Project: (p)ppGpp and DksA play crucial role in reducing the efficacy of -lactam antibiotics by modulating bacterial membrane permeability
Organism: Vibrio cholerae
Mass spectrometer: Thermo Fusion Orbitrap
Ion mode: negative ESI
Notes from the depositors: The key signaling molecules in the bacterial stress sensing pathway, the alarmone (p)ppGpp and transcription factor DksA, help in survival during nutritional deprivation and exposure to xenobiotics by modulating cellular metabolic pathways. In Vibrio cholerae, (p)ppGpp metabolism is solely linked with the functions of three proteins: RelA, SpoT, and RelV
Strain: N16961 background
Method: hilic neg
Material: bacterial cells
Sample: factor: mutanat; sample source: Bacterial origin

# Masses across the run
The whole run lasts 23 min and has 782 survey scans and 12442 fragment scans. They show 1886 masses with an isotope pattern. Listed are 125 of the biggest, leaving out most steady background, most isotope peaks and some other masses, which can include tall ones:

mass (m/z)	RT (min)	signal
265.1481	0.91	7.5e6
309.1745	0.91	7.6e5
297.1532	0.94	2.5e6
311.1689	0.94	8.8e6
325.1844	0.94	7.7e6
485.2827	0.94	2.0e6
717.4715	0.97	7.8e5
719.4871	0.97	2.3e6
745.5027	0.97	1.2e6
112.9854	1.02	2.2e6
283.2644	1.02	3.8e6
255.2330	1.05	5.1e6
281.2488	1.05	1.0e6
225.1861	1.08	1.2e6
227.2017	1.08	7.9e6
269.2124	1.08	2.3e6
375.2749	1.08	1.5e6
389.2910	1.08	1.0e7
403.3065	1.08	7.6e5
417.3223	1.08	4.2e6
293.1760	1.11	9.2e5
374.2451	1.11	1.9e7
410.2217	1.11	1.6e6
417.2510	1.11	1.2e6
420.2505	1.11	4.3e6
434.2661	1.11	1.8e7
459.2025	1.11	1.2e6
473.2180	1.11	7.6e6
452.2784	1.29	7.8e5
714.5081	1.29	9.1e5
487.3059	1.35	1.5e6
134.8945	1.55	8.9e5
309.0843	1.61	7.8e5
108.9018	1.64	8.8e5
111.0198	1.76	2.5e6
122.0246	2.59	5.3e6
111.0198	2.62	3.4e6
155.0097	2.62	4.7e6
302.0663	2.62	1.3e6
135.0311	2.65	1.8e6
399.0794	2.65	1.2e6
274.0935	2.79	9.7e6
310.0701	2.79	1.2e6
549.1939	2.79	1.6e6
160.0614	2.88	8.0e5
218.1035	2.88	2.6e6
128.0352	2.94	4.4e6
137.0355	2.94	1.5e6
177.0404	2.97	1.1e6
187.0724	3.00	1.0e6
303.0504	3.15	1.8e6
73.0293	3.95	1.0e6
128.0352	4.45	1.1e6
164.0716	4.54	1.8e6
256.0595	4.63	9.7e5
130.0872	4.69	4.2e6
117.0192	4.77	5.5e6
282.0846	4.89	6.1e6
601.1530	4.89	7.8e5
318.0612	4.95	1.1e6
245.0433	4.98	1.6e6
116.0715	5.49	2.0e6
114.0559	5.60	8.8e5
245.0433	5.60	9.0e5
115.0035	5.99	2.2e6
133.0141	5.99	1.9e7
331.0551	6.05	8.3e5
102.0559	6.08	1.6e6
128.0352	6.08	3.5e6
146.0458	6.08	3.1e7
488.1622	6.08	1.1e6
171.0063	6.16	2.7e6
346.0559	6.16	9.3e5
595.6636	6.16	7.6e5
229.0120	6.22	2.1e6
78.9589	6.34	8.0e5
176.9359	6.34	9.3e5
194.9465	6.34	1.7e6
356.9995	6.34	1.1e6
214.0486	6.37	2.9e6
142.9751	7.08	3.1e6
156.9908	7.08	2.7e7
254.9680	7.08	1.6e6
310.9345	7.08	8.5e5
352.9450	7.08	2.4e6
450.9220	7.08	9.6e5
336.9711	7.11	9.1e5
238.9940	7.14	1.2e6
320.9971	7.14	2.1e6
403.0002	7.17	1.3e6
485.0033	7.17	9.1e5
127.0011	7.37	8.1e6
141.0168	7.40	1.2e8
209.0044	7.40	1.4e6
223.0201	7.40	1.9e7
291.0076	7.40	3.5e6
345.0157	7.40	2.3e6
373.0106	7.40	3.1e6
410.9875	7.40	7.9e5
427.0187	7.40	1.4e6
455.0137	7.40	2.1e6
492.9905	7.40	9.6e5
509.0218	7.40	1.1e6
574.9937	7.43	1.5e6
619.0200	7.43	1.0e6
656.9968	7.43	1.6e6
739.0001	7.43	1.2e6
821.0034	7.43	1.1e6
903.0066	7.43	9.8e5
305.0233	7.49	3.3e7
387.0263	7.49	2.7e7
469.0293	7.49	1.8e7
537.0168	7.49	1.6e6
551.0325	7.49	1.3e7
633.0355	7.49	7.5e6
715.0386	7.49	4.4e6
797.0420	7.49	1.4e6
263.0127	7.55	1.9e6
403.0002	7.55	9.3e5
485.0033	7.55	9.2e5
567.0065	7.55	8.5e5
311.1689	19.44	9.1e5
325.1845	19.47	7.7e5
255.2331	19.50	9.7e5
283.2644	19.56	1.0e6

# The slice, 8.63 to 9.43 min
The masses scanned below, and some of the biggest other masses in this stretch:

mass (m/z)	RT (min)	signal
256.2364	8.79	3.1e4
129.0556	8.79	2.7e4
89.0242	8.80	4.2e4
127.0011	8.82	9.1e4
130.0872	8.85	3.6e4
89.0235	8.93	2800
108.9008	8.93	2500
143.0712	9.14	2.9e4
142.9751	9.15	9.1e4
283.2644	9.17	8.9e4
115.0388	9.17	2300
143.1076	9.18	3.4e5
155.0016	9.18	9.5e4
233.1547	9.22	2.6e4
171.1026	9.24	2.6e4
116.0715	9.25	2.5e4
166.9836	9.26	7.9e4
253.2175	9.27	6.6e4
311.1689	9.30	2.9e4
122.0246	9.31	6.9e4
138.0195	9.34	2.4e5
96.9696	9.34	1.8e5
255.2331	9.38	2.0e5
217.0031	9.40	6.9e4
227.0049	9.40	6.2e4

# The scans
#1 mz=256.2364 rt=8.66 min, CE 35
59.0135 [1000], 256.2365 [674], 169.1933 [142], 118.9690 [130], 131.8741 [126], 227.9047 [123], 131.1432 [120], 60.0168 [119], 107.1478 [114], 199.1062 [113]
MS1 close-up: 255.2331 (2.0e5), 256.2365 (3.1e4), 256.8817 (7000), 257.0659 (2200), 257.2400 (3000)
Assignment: Ion C16H31O2-, likely [M-H]- of C16H32O2; structure open. The selected precursor is its M+1 isotope peak.

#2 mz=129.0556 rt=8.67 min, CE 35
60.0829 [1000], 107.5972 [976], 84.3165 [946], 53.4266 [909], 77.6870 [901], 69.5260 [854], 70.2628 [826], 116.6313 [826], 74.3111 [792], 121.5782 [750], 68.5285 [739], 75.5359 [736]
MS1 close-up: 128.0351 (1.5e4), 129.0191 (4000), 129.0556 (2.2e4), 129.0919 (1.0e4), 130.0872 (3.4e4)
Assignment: Ion formula C6H9O3-; adduct and structure open. A better scan would help confirm this. Some main peaks are unassigned, so the spectrum may be mixed.

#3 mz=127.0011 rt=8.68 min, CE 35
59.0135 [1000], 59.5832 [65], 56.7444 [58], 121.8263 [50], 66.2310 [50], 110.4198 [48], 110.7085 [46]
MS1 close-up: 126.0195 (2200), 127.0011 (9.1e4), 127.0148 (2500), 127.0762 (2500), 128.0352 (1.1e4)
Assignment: Best ion formula, uncertain: C3H4NaO4-. Another ion of the same compound would help confirm this.
Annotated peaks:
- 59.0135: C2H3O2- loss of CHNaO2

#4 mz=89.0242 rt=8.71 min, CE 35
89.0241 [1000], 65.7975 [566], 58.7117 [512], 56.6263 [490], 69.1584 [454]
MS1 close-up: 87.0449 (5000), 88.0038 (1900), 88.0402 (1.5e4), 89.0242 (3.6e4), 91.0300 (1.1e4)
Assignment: Ion formula C3H5O3-; adduct and structure open. A better scan would help confirm this. Some main peaks are unassigned, so the spectrum may be mixed.

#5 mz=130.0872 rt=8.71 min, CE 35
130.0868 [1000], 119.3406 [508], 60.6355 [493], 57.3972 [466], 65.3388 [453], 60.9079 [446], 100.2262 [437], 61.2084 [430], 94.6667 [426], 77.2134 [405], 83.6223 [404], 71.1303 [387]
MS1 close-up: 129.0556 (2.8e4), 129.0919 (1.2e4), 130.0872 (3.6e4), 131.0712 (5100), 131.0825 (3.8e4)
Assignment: Ion formula C6H12NO2-; adduct and structure open. A better scan would help confirm this. Some main peaks are unassigned, so the spectrum may be mixed.

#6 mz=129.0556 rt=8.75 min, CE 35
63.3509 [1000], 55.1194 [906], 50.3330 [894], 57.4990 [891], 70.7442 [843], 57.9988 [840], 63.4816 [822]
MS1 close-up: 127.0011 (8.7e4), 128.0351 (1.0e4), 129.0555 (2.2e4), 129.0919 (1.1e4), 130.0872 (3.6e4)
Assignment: Ion formula C6H9O3-; adduct and structure open. A better scan would help confirm this. Some main peaks are unassigned, so the spectrum may be mixed.

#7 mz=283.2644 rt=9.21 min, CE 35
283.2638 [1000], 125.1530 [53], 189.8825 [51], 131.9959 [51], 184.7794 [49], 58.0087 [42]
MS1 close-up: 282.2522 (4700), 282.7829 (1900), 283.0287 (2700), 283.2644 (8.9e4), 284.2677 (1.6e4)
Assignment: Best ion formula, uncertain: C18H35O2-.

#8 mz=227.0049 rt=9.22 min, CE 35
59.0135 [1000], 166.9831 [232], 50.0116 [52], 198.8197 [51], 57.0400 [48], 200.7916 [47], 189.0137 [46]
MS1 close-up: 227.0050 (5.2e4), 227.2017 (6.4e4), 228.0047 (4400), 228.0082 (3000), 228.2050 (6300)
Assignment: Tentative formulas, best first: C6H11O5S2-, score 0.61. If right, neutral C6H12O5S2, [M-H]-. Under C6H11O5S2-: assigned product ions: 166.9831 C4H7O3S2-, 59.0135 C2H3O2-. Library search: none. The spectrum may be mixed.

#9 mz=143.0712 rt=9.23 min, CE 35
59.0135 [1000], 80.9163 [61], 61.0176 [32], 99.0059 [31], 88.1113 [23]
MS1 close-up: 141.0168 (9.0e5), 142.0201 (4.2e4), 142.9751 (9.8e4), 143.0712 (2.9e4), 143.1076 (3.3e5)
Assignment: Ion C7H11O3-, likely [M-H]- of C7H12O3; structure open. The spectrum may be mixed.
Annotated peaks:
- 59.0135: C2H3O2- loss of C5H8O

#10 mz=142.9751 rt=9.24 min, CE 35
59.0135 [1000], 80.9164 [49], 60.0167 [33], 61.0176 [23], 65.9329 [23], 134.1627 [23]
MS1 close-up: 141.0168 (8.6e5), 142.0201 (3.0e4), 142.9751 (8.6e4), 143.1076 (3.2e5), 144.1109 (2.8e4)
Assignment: Best ion formula, uncertain: C2H4ClO5-. Another ion of the same compound would help confirm this. The spectrum may be mixed.

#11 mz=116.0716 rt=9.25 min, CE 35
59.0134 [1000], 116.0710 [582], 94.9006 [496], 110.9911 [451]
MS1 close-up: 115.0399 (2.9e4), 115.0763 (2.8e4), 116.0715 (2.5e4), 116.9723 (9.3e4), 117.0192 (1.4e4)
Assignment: Ion C5H10NO2-, likely [M-H]- of C5H11NO2; structure open.
Annotated peaks:
- 59.0134: C2H3O2- loss of C3H7N
- 116.0710: C5H10NO2- precursor

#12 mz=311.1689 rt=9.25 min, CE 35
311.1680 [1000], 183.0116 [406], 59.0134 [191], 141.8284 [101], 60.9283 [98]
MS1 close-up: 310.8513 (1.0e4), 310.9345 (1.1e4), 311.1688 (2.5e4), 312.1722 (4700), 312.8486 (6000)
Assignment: Best ion formula, uncertain: C17H27O3S-. A better scan would help confirm this. The spectrum may be mixed.
Annotated peaks:
- 59.0134: C2H3O2-
- 183.0116: C8H7O3S- loss of C9H20
- 311.1680: C17H27O3S- precursor
Ranked candidates for C17H28O3S [M-H]-:
- 4-undecylbenzenesulfonic acid, CCCCCCCCCCCc1ccc(S(=O)(=O)O)cc1: 4%
- C11-LAS, CCCCCCC(CCCC)c1ccc(S(=O)(=O)O)cc1: 4%
- 4-undecan-3-ylbenzenesulfonic acid, CCCCCCCCC(CC)c1ccc(S(=O)(=O)O)cc1: 3%
- none of these: 89%

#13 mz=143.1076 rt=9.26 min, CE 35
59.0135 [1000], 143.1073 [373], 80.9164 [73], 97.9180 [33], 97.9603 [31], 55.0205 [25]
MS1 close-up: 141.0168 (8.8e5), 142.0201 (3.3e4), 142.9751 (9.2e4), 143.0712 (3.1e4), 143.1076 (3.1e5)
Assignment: Ion C8H15O2-, likely [M-H]- of C8H16O2; structure open.
Annotated peaks:
- 59.0135: C2H3O2- loss of C6H12
- 143.1073: C8H15O2- precursor
Ranked candidates for C8H16O2 [M-H]-:
- Hexyl acetate, CCCCCCOC(C)=O: 25%
- none of these: 75%

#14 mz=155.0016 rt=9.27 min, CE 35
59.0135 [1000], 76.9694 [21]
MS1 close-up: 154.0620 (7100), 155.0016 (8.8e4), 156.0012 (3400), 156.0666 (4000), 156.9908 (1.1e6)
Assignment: Best ion formula, uncertain: C3H7O5S-. This spectrum alone may not be enough to confirm it.
Annotated peaks:
- 59.0135: C2H3O2- loss of CH4O3S
Ranked candidates for C3H8O5S [M-H]-:
- LLQ, O=S(=O)(O)CC(O)CO: 45%
- 2,2-dihydroxypropane-1-sulfonic acid, CC(O)(O)CS(=O)(=O)O: 3%
- none of these: 52%

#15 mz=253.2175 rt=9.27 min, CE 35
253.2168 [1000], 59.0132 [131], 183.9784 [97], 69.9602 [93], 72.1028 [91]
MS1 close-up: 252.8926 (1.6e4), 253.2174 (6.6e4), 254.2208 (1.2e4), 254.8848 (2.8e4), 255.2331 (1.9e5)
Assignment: Best ion formula, uncertain: C16H29O2-.

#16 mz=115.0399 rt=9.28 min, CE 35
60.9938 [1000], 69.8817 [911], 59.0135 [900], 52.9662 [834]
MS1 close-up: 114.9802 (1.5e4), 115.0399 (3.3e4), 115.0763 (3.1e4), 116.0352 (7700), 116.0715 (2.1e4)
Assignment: Best ion formula, uncertain: C5H7O3-. The spectrum may be mixed.
Annotated peaks:
- 59.0135: C2H3O2- loss of C3H4O
- 60.9938: CHO3- loss of C4H6

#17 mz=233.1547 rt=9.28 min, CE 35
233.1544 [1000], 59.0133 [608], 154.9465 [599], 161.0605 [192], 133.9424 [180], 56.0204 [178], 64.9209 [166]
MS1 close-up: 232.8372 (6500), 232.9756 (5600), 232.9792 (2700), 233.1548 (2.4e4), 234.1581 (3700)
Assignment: Best ion formula, uncertain: C15H21O2-. A better scan would help confirm this.

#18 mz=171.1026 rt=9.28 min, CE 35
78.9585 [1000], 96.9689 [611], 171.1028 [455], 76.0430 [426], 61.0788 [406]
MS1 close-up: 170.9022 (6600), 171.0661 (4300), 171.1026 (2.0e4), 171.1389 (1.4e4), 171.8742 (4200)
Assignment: Best ion formula, uncertain: C9H15O3-. Some main peaks are unassigned, so the spectrum may be mixed. The spectrum may be mixed.

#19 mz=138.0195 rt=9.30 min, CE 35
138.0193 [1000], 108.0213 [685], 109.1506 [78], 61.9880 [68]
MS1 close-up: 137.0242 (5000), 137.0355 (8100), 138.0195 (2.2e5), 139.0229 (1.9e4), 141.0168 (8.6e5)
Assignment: Ion C6H4NO3-, likely [M-H]- of C6H5NO3; structure open.

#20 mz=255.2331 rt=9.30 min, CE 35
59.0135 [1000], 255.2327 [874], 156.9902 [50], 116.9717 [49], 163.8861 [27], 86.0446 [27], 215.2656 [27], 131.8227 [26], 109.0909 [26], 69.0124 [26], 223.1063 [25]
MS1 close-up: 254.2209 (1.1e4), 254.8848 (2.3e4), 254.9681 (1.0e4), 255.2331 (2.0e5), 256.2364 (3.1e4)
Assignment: Ion C16H31O2-, likely [M-H]- of C16H32O2; structure open. A better scan would help confirm this.
Annotated peaks:
- 59.0135: C2H3O2- loss of C14H28
- 255.2327: C16H31O2- precursor
Ranked candidates for C16H32O2 [M-H]-:
- Tetradecyl acetate, CCCCCCCCCCCCCCOC(C)=O: 12%
- tetradecan-2-yl acetate, CCCCCCCCCCCCC(C)OC(C)=O: 5%
- tetradecan-7-yl acetate, CCCCCCCC(CCCCCC)OC(C)=O: 3%
- none of these: 80%

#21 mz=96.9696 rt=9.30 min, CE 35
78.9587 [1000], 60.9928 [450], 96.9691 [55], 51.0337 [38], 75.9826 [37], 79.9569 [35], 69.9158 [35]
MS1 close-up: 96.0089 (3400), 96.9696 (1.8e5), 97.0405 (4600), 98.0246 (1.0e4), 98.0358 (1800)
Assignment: Best ion formula, uncertain: CH2ClO3-. A better scan would help confirm this.
Annotated peaks:
- 60.9928: CHO3- loss of HCl
- 78.9587: CClO2- loss of H2O
- 96.9691: CH2ClO3- precursor
Ranked candidates:
- chloromethanetriol, OC(O)(O)Cl as [M-H]-: 25%
- Carbonic acid, O=C(O)O as [M+Cl]-: 6%
- none of these: 69%

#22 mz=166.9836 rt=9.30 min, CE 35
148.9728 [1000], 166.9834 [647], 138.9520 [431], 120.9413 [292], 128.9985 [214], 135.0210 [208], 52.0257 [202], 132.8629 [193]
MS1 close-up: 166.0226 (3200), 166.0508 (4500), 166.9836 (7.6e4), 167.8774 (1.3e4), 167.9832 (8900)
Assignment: Mass differences fit H2O to 148.9728, C2H4 to 138.9520, C2H6O to 120.9413. Formula: undetermined. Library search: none.

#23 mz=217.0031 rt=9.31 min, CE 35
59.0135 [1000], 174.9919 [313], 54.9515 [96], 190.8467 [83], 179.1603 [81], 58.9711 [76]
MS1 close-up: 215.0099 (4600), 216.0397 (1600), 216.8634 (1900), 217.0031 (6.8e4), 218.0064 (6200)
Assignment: Mass differences fit C2H2O to 174.9919. Tentative formulas, best first: C5H5N4O4S-, score 0.14; C4H11O6P2-, score 0.13. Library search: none.

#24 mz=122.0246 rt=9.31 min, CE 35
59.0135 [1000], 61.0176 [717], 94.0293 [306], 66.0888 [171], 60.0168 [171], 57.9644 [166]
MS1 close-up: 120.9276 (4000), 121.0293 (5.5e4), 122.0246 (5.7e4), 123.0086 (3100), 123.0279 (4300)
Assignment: Ion C6H4NO2-, likely [M-H]- of C6H5NO2; structure open.

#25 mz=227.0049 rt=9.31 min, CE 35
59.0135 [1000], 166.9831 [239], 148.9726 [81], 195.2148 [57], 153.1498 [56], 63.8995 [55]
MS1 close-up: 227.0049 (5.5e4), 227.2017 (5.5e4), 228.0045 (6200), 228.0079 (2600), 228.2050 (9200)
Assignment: Tentative formulas, best first: C6H11O5S2-, score 0.62. If right, neutral C6H12O5S2, [M-H]-. Under C6H11O5S2-: fragments: 166.9831 C4H7O3S2-, 148.9726 C4H5O2S2-, 59.0135 C2H3O2-. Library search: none. The spectrum may be mixed.

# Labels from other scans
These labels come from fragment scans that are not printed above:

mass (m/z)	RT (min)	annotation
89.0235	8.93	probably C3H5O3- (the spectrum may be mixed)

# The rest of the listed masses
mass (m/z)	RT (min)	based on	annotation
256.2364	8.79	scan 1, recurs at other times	perhaps an isotope peak of C16H31O2- (perhaps background, or a peak's tail)
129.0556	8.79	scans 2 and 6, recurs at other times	probably C6H9O3- (the spectrum may be mixed) (perhaps background, or a peak's tail)
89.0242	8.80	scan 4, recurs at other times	probably C3H5O3- (the spectrum may be mixed) (perhaps background, or a peak's tail)
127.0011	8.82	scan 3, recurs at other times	tentatively C3H4NaO4- (perhaps background, or a peak's tail)
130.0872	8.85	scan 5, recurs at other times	probably C6H12NO2- (the spectrum may be mixed) (perhaps background, or a peak's tail)
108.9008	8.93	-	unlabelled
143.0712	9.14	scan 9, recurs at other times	probably C7H12O3 [M-H]- (the spectrum may be mixed) (perhaps background, or a peak's tail)
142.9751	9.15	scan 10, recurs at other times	tentatively C2H4ClO5- (the spectrum may be mixed) (perhaps background, or a peak's tail)
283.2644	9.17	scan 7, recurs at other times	tentatively C18H35O2- (perhaps background, or a peak's tail)
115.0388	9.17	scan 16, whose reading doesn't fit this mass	unlabelled
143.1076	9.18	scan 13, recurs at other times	probably C8H16O2 [M-H]- (perhaps background, or a peak's tail)
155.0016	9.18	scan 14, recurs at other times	tentatively C3H7O5S- (perhaps background, or a peak's tail)
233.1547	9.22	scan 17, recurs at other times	tentatively C15H21O2- (perhaps background, or a peak's tail)
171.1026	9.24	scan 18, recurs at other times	tentatively C9H15O3- (the spectrum may be mixed) (perhaps background, or a peak's tail)
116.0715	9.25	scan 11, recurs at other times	probably C5H11NO2 [M-H]- (perhaps background, or a peak's tail)
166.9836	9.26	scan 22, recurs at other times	unlabelled (perhaps background, or a peak's tail)
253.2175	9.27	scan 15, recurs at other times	tentatively C16H29O2- (perhaps background, or a peak's tail)
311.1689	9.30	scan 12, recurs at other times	tentatively C17H27O3S- (the spectrum may be mixed) (perhaps background, or a peak's tail)
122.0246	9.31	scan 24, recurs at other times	probably C6H5NO2 [M-H]- (perhaps background, or a peak's tail)
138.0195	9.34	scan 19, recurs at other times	probably C6H5NO3 [M-H]- (perhaps background, or a peak's tail)
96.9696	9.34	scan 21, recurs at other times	tentatively CH2ClO3- (perhaps background, or a peak's tail)
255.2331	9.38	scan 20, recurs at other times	probably C16H32O2 [M-H]- (perhaps background, or a peak's tail)
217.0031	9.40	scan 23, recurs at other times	unlabelled (perhaps background, or a peak's tail)
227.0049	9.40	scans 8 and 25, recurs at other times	unlabelled (perhaps background, or a peak's tail)